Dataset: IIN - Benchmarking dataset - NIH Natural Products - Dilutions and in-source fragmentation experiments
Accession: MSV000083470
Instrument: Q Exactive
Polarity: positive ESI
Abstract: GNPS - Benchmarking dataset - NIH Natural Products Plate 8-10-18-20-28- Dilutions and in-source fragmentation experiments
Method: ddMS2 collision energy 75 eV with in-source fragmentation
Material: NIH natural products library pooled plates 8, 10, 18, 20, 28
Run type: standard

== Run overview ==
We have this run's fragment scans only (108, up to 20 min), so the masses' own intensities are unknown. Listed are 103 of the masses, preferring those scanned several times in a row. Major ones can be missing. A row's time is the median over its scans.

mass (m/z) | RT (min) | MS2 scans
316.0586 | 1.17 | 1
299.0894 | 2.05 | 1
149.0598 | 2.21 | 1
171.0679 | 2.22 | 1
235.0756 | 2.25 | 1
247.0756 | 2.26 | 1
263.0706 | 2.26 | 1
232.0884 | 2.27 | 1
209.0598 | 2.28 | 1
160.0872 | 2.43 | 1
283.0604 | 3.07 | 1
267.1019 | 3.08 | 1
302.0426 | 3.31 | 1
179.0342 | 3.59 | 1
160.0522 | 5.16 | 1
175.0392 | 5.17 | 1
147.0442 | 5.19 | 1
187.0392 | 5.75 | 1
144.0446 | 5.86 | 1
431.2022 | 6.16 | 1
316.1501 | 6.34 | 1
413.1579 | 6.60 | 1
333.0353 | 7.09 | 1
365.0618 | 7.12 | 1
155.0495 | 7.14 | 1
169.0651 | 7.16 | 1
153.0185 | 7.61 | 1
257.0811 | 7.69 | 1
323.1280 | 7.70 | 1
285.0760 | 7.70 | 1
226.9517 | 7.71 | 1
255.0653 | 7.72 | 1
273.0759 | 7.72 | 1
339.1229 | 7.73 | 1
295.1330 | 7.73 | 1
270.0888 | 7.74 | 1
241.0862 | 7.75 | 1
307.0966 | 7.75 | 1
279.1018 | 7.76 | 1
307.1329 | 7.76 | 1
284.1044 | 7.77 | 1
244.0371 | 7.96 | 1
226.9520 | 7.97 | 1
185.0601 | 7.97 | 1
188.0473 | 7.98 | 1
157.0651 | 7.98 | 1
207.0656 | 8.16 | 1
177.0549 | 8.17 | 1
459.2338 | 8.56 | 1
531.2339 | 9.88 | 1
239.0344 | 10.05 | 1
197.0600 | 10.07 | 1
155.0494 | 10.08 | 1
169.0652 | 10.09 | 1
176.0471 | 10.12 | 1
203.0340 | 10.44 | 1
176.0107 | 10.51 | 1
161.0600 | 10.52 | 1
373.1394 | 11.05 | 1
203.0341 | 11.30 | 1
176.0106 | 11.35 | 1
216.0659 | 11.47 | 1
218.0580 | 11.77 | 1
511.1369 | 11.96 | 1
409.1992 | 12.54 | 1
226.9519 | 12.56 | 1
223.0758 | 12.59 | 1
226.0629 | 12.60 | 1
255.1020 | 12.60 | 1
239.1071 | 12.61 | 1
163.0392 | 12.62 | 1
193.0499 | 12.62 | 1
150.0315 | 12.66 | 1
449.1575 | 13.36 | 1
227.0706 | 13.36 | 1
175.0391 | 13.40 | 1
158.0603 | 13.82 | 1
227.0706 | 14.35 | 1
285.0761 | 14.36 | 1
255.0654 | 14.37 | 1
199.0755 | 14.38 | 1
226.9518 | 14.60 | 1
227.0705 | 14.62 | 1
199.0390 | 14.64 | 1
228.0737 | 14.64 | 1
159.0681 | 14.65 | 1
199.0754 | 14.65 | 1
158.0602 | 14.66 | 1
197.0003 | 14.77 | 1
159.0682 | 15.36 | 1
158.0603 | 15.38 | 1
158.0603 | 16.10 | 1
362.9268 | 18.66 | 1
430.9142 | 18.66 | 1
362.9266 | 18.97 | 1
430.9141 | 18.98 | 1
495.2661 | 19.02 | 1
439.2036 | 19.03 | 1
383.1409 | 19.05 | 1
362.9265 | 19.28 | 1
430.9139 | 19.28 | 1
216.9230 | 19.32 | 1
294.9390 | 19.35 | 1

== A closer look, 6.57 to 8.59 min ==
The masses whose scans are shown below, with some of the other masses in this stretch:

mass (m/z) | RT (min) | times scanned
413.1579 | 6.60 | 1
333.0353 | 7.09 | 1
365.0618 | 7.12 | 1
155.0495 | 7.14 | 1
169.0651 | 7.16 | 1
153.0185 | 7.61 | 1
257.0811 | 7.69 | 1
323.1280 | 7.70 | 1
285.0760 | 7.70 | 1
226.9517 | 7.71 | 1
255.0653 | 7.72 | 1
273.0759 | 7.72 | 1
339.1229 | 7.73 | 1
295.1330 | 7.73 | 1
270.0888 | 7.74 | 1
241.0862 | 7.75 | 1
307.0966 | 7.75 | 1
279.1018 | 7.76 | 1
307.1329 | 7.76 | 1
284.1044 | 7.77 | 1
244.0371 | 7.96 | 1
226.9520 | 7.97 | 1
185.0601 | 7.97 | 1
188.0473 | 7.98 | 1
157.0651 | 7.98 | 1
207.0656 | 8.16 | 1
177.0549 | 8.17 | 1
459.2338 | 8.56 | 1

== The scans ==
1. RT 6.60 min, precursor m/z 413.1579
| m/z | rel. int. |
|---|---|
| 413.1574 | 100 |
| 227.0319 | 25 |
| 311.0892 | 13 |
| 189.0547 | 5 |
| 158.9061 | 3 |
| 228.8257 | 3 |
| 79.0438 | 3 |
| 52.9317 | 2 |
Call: Ion C21H26NaO7+, likely [M+Na]+ of C21H26O7; structure open. (p = 0.97). Class: Coumarins and derivatives.
Peak formulas, by exact mass: 189.0547 C11H9O3+; 227.0319 C11H8NaO4+; 311.0892 C16H16NaO5+; 413.1574 C21H26NaO7+ (precursor)
Ranked candidates for C21H26O7 [M+Na]+: C=C(COC(=O)CC(C)C)C(O)C(OC)c1c(OC)ccc2ccc(=O)oc12 (0.14); not listed (0.86)

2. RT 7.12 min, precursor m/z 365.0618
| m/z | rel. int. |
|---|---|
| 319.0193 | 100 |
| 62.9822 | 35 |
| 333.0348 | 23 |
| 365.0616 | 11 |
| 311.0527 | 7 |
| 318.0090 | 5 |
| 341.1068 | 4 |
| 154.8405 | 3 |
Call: Losses from the precursor: CH4O to 333.0348, C2H6O to 319.0193.

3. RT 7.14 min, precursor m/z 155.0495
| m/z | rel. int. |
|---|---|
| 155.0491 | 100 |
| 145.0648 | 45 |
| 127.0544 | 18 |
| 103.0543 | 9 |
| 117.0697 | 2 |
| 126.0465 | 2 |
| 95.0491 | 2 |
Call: Best ion formula, uncertain: C11H7O+.

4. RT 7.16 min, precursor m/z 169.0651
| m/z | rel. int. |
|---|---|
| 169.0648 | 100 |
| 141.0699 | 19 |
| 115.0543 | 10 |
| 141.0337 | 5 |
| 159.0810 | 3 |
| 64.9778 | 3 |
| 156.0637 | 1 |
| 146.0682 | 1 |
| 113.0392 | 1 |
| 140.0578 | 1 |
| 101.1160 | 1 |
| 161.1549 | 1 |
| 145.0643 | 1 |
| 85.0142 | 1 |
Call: Best ion formula, uncertain: C12H9O+. (p = 0.84).
Peak formulas, by exact mass: 113.0392 C9H5+; 115.0543 C9H7+; 141.0699 C11H9+; 169.0648 C12H9O+ (precursor)

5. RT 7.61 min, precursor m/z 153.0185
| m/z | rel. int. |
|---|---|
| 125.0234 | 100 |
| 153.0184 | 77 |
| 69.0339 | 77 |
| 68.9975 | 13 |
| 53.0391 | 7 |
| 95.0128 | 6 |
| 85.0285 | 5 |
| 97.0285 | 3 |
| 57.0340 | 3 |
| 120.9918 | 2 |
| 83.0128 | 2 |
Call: Composition C7H5O4+; not identified further. (p = 0.99).
Peak formulas, by exact mass: 53.0391 C4H5+; 68.9975 C3HO2+; 69.0339 C4H5O+; 95.0128 C5H3O2+; 125.0234 C6H5O3+; 153.0184 C7H5O4+ (precursor)

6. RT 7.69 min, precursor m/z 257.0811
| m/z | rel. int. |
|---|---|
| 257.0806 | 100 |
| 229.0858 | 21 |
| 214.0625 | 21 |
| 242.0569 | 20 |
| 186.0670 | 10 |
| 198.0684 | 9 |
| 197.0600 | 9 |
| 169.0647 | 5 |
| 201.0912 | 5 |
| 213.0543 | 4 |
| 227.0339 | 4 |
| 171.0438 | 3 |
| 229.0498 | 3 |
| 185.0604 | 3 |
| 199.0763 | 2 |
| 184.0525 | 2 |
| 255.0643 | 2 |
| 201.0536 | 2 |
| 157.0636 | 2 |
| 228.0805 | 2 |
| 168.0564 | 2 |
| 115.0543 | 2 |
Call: Composition C15H13O4+; not identified further. (p = 1.00).
Peak formulas, by exact mass: 115.0543 C9H7+; 169.0647 C12H9O+; 171.0438 C11H7O2+; 184.0525 C12H8O2+•; 185.0604 C12H9O2+; 186.0670 C12H10O2+•; 197.0600 C13H9O2+; 198.0684 C13H10O2+•; 199.0763 C13H11O2+; 201.0536 C12H9O3+; 201.0912 C13H13O2+; 213.0543 C13H9O3+; 214.0625 C13H10O3+•; 227.0339 C13H7O4+; 229.0498 C13H9O4+; 229.0858 C14H13O3+; 242.0569 C14H10O4+•; 257.0806 C15H13O4+ (precursor)

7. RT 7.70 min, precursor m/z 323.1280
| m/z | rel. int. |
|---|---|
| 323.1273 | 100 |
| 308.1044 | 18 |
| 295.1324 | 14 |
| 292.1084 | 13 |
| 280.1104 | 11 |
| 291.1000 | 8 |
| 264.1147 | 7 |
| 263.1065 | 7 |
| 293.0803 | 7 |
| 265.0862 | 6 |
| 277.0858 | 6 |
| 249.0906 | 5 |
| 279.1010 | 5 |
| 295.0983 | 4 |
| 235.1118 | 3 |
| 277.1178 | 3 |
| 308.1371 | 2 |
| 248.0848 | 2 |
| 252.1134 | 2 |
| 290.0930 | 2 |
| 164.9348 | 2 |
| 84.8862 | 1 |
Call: Composition C20H19O4+; not identified further. (p = 1.00).
Peak formulas, by exact mass: 235.1118 C17H15O+; 249.0906 C17H13O2+; 263.1065 C18H15O2+; 264.1147 C18H16O2+•; 265.0862 C17H13O3+; 277.0858 C18H13O3+; 279.1010 C18H15O3+; 290.0930 C19H14O3+•; 292.1084 C19H16O3+•; 293.0803 C18H13O4+; 295.1324 C19H19O3+; 308.1044 C19H16O4+•; 323.1273 C20H19O4+ (precursor)

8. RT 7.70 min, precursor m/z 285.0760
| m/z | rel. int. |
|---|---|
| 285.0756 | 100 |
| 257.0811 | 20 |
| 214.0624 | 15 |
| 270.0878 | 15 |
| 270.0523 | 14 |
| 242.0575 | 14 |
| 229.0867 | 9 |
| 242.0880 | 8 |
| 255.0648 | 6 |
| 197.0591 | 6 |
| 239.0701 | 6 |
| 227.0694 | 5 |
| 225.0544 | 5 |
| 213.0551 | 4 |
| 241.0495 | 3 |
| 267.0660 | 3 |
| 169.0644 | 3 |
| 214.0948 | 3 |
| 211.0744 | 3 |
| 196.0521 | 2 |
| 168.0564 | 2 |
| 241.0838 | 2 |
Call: Ion C16H13O5+, likely [M+H]+ of C16H12O5; structure open. (p = 0.84).
Peak formulas, by exact mass: 168.0564 C12H8O+•; 169.0644 C12H9O+; 196.0521 C13H8O2+•; 197.0591 C13H9O2+; 211.0744 C14H11O2+; 213.0551 C13H9O3+; 214.0624 C13H10O3+•; 225.0544 C14H9O3+; 227.0694 C14H11O3+; 229.0867 C14H13O3+; 239.0701 C15H11O3+; 241.0495 C14H9O4+; 242.0575 C14H10O4+•; 255.0648 C15H11O4+; 257.0811 C15H13O4+; 267.0660 C16H11O4+; 270.0523 C15H10O5+•; 285.0756 C16H13O5+ (precursor)

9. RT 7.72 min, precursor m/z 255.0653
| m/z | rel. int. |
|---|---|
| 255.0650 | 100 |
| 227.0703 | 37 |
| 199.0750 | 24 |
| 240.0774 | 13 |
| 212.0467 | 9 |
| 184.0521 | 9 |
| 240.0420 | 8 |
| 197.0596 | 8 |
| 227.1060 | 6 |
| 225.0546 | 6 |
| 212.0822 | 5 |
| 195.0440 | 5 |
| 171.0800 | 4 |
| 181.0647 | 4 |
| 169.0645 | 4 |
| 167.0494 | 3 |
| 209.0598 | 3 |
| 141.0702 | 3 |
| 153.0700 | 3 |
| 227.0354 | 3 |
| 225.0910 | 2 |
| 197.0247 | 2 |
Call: Composition C15H11O4+; not identified further. (p = 1.00).
Peak formulas, by exact mass: 141.0702 C11H9+; 153.0700 C12H9+; 167.0494 C12H7O+; 169.0645 C12H9O+; 171.0800 C12H11O+; 181.0647 C13H9O+; 184.0521 C12H8O2+•; 195.0440 C13H7O2+; 197.0596 C13H9O2+; 199.0750 C13H11O2+; 209.0598 C14H9O2+; 212.0467 C13H8O3+•; 225.0546 C14H9O3+; 227.0703 C14H11O3+; 240.0420 C14H8O4+•; 255.0650 C15H11O4+ (precursor)

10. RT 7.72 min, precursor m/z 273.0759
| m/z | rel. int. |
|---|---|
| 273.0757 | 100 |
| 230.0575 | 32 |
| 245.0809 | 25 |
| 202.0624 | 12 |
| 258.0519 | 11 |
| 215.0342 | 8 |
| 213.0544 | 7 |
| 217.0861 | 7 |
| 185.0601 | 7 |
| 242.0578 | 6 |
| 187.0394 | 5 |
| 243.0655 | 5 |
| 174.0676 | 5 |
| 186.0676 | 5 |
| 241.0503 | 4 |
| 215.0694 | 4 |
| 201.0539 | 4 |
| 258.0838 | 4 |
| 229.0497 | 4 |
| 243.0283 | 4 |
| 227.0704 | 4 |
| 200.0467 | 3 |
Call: Composition C15H13O5+; not identified further. (p = 1.00).
Peak formulas, by exact mass: 174.0676 C11H10O2+•; 185.0601 C12H9O2+; 186.0676 C12H10O2+•; 187.0394 C11H7O3+; 200.0467 C12H8O3+•; 201.0539 C12H9O3+; 202.0624 C12H10O3+•; 213.0544 C13H9O3+; 215.0342 C12H7O4+; 215.0694 C13H11O3+; 217.0861 C13H13O3+; 227.0704 C14H11O3+; 229.0497 C13H9O4+; 230.0575 C13H10O4+•; 241.0503 C14H9O4+; 242.0578 C14H10O4+•; 243.0283 C13H7O5+; 243.0655 C14H11O4+; 245.0809 C14H13O4+; 258.0519 C14H10O5+•; 273.0757 C15H13O5+ (precursor)

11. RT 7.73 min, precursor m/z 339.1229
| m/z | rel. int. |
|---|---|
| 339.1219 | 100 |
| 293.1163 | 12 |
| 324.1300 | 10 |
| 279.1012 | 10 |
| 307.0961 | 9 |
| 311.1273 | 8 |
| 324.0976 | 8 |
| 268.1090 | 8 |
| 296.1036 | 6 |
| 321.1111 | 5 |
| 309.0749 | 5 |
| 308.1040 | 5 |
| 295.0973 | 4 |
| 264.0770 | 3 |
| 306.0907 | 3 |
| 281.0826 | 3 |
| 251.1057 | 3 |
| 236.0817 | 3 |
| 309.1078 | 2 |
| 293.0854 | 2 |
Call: Composition C20H19O5+; not identified further. (p = 1.00).
Peak formulas, by exact mass: 251.1057 C17H15O2+; 264.0770 C17H12O3+•; 268.1090 C17H16O3+•; 279.1012 C18H15O3+; 293.1163 C19H17O3+; 295.0973 C18H15O4+; 296.1036 C18H16O4+•; 307.0961 C19H15O4+; 308.1040 C19H16O4+•; 309.0749 C18H13O5+; 311.1273 C19H19O4+; 321.1111 C20H17O4+; 339.1219 C20H19O5+ (precursor)
Ranked candidates: COC1=CC(=c2oc(=C3C=CC(=O)C(OC)=C3)c(C)c2C)C=CC1=O as [M+H]+ (0.17); COc1cc2c3c(oc(=O)c2cc1OC)CC=C(C)c1cc(C)oc1-3 as [M+H]+ (0.08); COC1=C(O)C(=O)c2c3c(c(O)c4c(C)cc(O)c1c24)C(C)(C)C(C)O3 as [M+H-H2O]+ (0.07); deoxyherqueinone, COC1=C(O)c2c(O)cc(C)c3c4c(c(O)c(c23)C1=O)C(C)(C)C(C)O4 as [M+H-H2O]+ (0.03); not listed (0.65)

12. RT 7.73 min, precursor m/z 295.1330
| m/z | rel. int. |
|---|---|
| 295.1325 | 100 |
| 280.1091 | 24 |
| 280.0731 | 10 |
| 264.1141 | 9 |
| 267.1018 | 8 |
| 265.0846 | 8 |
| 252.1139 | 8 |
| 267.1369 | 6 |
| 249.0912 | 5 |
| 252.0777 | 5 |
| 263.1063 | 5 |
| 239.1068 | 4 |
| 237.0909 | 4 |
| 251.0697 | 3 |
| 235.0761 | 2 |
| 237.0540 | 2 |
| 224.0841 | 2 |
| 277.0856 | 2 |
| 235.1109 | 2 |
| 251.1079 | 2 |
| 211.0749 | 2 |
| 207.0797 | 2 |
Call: Composition C19H19O3+; not identified further. (p = 1.00).
Peak formulas, by exact mass: 207.0797 C15H11O+; 211.0749 C14H11O2+; 235.0761 C16H11O2+; 235.1109 C17H15O+; 237.0540 C15H9O3+; 237.0909 C16H13O2+; 239.1068 C16H15O2+; 249.0912 C17H13O2+; 251.0697 C16H11O3+; 252.0777 C16H12O3+•; 252.1139 C17H16O2+•; 263.1063 C18H15O2+; 264.1141 C18H16O2+•; 267.1018 C17H15O3+; 267.1369 C18H19O2+; 280.1091 C18H16O3+•; 295.1325 C19H19O3+ (precursor)

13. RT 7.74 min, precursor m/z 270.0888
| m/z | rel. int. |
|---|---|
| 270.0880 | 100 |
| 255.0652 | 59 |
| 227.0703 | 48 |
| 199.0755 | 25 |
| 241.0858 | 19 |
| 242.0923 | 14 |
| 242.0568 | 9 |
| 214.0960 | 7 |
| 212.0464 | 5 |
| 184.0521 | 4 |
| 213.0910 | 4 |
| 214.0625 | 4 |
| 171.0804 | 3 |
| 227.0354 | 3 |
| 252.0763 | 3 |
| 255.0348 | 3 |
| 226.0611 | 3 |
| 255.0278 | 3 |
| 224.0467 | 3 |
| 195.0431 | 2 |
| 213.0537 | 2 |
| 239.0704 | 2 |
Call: Best ion formula, uncertain: C14H12N3O3+.

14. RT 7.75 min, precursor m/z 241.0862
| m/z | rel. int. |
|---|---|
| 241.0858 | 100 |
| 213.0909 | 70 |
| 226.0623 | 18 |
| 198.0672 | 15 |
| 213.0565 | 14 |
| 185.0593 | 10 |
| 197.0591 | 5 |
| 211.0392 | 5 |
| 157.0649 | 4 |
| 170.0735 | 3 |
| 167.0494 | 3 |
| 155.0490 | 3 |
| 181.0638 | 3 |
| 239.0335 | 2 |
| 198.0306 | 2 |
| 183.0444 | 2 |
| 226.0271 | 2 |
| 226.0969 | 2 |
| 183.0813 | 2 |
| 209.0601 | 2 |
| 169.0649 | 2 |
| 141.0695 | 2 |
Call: Composition C15H13O3+; not identified further. (p = 0.99).
Peak formulas, by exact mass: 155.0490 C11H7O+; 157.0649 C11H9O+; 167.0494 C12H7O+; 181.0638 C13H9O+; 185.0593 C12H9O2+; 197.0591 C13H9O2+; 198.0672 C13H10O2+•; 211.0392 C13H7O3+; 213.0909 C14H13O2+; 226.0623 C14H10O3+•; 241.0858 C15H13O3+ (precursor)

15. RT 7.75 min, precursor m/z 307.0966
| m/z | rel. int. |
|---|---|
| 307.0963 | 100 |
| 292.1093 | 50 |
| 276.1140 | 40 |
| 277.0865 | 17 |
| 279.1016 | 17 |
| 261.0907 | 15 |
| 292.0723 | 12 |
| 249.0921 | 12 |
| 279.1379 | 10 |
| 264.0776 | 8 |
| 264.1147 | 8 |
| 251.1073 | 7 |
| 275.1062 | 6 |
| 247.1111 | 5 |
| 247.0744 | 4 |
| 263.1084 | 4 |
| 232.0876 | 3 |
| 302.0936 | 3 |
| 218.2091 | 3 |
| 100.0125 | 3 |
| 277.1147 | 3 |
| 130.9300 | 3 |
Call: Best ion formula, uncertain: C19H15O4+.

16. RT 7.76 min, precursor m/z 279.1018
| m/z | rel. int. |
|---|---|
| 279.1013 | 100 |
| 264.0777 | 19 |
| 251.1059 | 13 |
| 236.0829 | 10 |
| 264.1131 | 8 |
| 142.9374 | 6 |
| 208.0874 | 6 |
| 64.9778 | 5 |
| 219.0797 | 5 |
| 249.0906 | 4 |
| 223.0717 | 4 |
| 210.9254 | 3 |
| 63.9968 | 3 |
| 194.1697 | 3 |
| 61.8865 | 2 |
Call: Ion C18H15O3+, likely [M+H]+ of C18H14O3; structure open. (p = 0.74).
Peak formulas, by exact mass: 208.0874 C15H12O+•; 219.0797 C16H11O+; 236.0829 C16H12O2+•; 249.0906 C17H13O2+; 251.1059 C17H15O2+; 264.0777 C17H12O3+•; 279.1013 C18H15O3+ (precursor)
Ranked candidates: Methylenetanshinquinone, C=C1CCCc2c1ccc1c2C(=O)C(=O)c2c(C)coc2-1 as [M+H]+ (0.35); Cc1coc2c1C(=O)C(=O)c1c-2ccc2c1CCCC2(C)O as [M+H-H2O]+ (0.11); Cc1coc2c1C(=O)C(=O)c1c-2ccc2c1C=CCC2C as [M+H]+ (0.04); not listed (0.50)

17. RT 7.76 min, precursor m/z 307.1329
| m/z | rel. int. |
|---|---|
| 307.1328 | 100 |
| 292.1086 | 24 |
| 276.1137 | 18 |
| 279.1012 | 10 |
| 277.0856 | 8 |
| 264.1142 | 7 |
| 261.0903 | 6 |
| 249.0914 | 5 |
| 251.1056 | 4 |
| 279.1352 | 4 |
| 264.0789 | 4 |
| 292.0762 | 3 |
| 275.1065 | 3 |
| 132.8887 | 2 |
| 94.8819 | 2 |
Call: Composition C20H19O3+; not identified further. (p = 0.99).
Peak formulas, by exact mass: 249.0914 C17H13O2+; 251.1056 C17H15O2+; 261.0903 C18H13O2+; 264.0789 C17H12O3+•; 264.1142 C18H16O2+•; 275.1065 C19H15O2+; 276.1137 C19H16O2+•; 277.0856 C18H13O3+; 279.1012 C18H15O3+; 292.1086 C19H16O3+•; 307.1328 C20H19O3+ (precursor)

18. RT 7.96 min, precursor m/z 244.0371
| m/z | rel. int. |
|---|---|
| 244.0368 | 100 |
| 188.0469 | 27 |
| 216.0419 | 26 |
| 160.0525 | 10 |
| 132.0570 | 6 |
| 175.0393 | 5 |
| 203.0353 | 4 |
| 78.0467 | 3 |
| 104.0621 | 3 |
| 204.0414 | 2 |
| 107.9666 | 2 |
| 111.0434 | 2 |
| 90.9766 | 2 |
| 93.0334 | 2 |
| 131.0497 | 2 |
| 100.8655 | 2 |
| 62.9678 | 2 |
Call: Reads as calcium adduct ion (CaC8H11N3O2Na+). (p = 0.51)

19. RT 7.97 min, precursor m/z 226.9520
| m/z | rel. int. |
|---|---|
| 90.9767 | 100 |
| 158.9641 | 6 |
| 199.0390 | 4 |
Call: Reads as salt cluster ion. (p = 0.65)

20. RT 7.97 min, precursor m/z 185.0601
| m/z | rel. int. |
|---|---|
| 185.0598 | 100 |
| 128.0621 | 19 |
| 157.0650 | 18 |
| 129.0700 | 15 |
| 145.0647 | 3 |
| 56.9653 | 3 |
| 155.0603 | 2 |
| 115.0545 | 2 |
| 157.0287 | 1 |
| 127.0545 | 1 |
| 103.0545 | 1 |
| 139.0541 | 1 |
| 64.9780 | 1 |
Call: Composition C12H9O2+; not identified further. (p = 1.00).
Peak formulas, by exact mass: 103.0545 C8H7+; 115.0545 C9H7+; 127.0545 C10H7+; 128.0621 C10H8+•; 129.0700 C10H9+; 139.0541 C11H7+; 157.0650 C11H9O+; 185.0598 C12H9O2+ (precursor)

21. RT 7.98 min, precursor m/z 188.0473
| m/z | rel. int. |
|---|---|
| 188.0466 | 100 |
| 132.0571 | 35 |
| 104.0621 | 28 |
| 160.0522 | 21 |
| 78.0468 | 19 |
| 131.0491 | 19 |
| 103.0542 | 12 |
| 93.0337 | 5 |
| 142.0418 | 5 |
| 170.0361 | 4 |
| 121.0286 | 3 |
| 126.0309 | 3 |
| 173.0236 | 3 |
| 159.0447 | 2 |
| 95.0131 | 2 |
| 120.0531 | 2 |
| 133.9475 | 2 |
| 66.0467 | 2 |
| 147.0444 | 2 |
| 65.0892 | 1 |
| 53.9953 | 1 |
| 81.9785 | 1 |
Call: Candidate ion formulas, none certain: C7H11NO3P+ 0.72; C8H11ClNO2+ 0.12. If right, neutral C7H10NO3P, [M+H]+. Losses from the precursor: H2O to 170.0361, CO to 160.0522, CH2O2 to 142.0418. Low-mass fragments fit 95.0131 C5H3O2+, 93.0337 C6H5O+.

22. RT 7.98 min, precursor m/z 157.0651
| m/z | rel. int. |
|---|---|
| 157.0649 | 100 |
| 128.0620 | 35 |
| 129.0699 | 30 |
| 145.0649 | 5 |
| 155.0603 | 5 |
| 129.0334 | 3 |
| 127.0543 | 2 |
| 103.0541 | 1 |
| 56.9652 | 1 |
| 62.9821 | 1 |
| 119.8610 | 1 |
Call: Composition C11H9O+; not identified further. (p = 1.00).
Peak formulas, by exact mass: 103.0541 C8H7+; 127.0543 C10H7+; 128.0620 C10H8+•; 129.0334 C9H5O+; 129.0699 C10H9+
Ranked candidates for C11H8O [M+H]+: 1-Naphthaldehyde, O=Cc1cccc2ccccc12 (0.24); cyclopenta[8]annulen-3-one, O=c1ccc2ccccccc1=2 (0.09); 2-Naphthaldehyde, O=Cc1ccc2ccccc2c1 (0.06); 4,5-Benzotropone, O=c1ccc2ccccc2cc1 (0.04); not listed (0.57)

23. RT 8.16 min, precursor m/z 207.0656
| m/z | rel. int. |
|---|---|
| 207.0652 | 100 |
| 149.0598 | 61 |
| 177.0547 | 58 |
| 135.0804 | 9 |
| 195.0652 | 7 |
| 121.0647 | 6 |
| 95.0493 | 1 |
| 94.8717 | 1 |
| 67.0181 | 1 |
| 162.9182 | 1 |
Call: Composition C11H11O4+; not identified further. (p = 0.99).
Peak formulas, by exact mass: 121.0647 C8H9O+; 135.0804 C9H11O+; 149.0598 C9H9O2+; 177.0547 C10H9O3+; 207.0652 C11H11O4+ (precursor)

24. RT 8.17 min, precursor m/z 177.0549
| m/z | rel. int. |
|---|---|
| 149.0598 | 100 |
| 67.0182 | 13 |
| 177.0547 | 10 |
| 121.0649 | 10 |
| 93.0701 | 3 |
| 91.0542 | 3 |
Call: Composition C10H9O3+; not identified further. (p = 1.00).
Peak formulas, by exact mass: 67.0182 C4H3O+; 121.0649 C8H9O+; 149.0598 C9H9O2+; 177.0547 C10H9O3+ (precursor)

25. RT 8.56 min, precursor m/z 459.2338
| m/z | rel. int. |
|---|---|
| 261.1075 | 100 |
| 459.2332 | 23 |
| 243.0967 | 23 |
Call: Candidate ion formulas, none certain: C21H35N2O9+ 0.44.

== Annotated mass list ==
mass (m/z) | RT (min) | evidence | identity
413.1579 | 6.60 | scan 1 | probably C21H26O7 [M+Na]+
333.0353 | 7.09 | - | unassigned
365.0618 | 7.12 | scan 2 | unassigned
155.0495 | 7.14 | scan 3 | tentatively C11H7O+
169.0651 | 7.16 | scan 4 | tentatively C12H9O+
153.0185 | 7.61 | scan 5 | C7H5O4+
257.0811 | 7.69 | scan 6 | C15H13O4+
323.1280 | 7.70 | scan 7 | C20H19O4+
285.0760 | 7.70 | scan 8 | probably C16H12O5 [M+H]+
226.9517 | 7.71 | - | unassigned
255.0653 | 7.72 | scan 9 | C15H11O4+
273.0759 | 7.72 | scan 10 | C15H13O5+
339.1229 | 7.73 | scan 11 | C20H19O5+
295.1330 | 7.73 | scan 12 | C19H19O3+
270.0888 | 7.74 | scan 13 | tentatively C14H12N3O3+
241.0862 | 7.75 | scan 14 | C15H13O3+
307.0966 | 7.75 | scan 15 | tentatively C19H15O4+
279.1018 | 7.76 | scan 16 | probably C18H14O3 [M+H]+
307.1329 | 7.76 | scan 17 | C20H19O3+
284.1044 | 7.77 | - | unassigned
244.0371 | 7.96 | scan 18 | probably a calcium adduct ion
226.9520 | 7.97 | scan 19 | probably a salt cluster ion
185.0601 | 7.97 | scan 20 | C12H9O2+
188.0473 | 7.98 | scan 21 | unassigned
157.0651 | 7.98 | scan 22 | C11H9O+
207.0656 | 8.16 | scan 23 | C11H11O4+
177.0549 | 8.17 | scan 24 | C10H9O3+
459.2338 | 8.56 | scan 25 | unassigned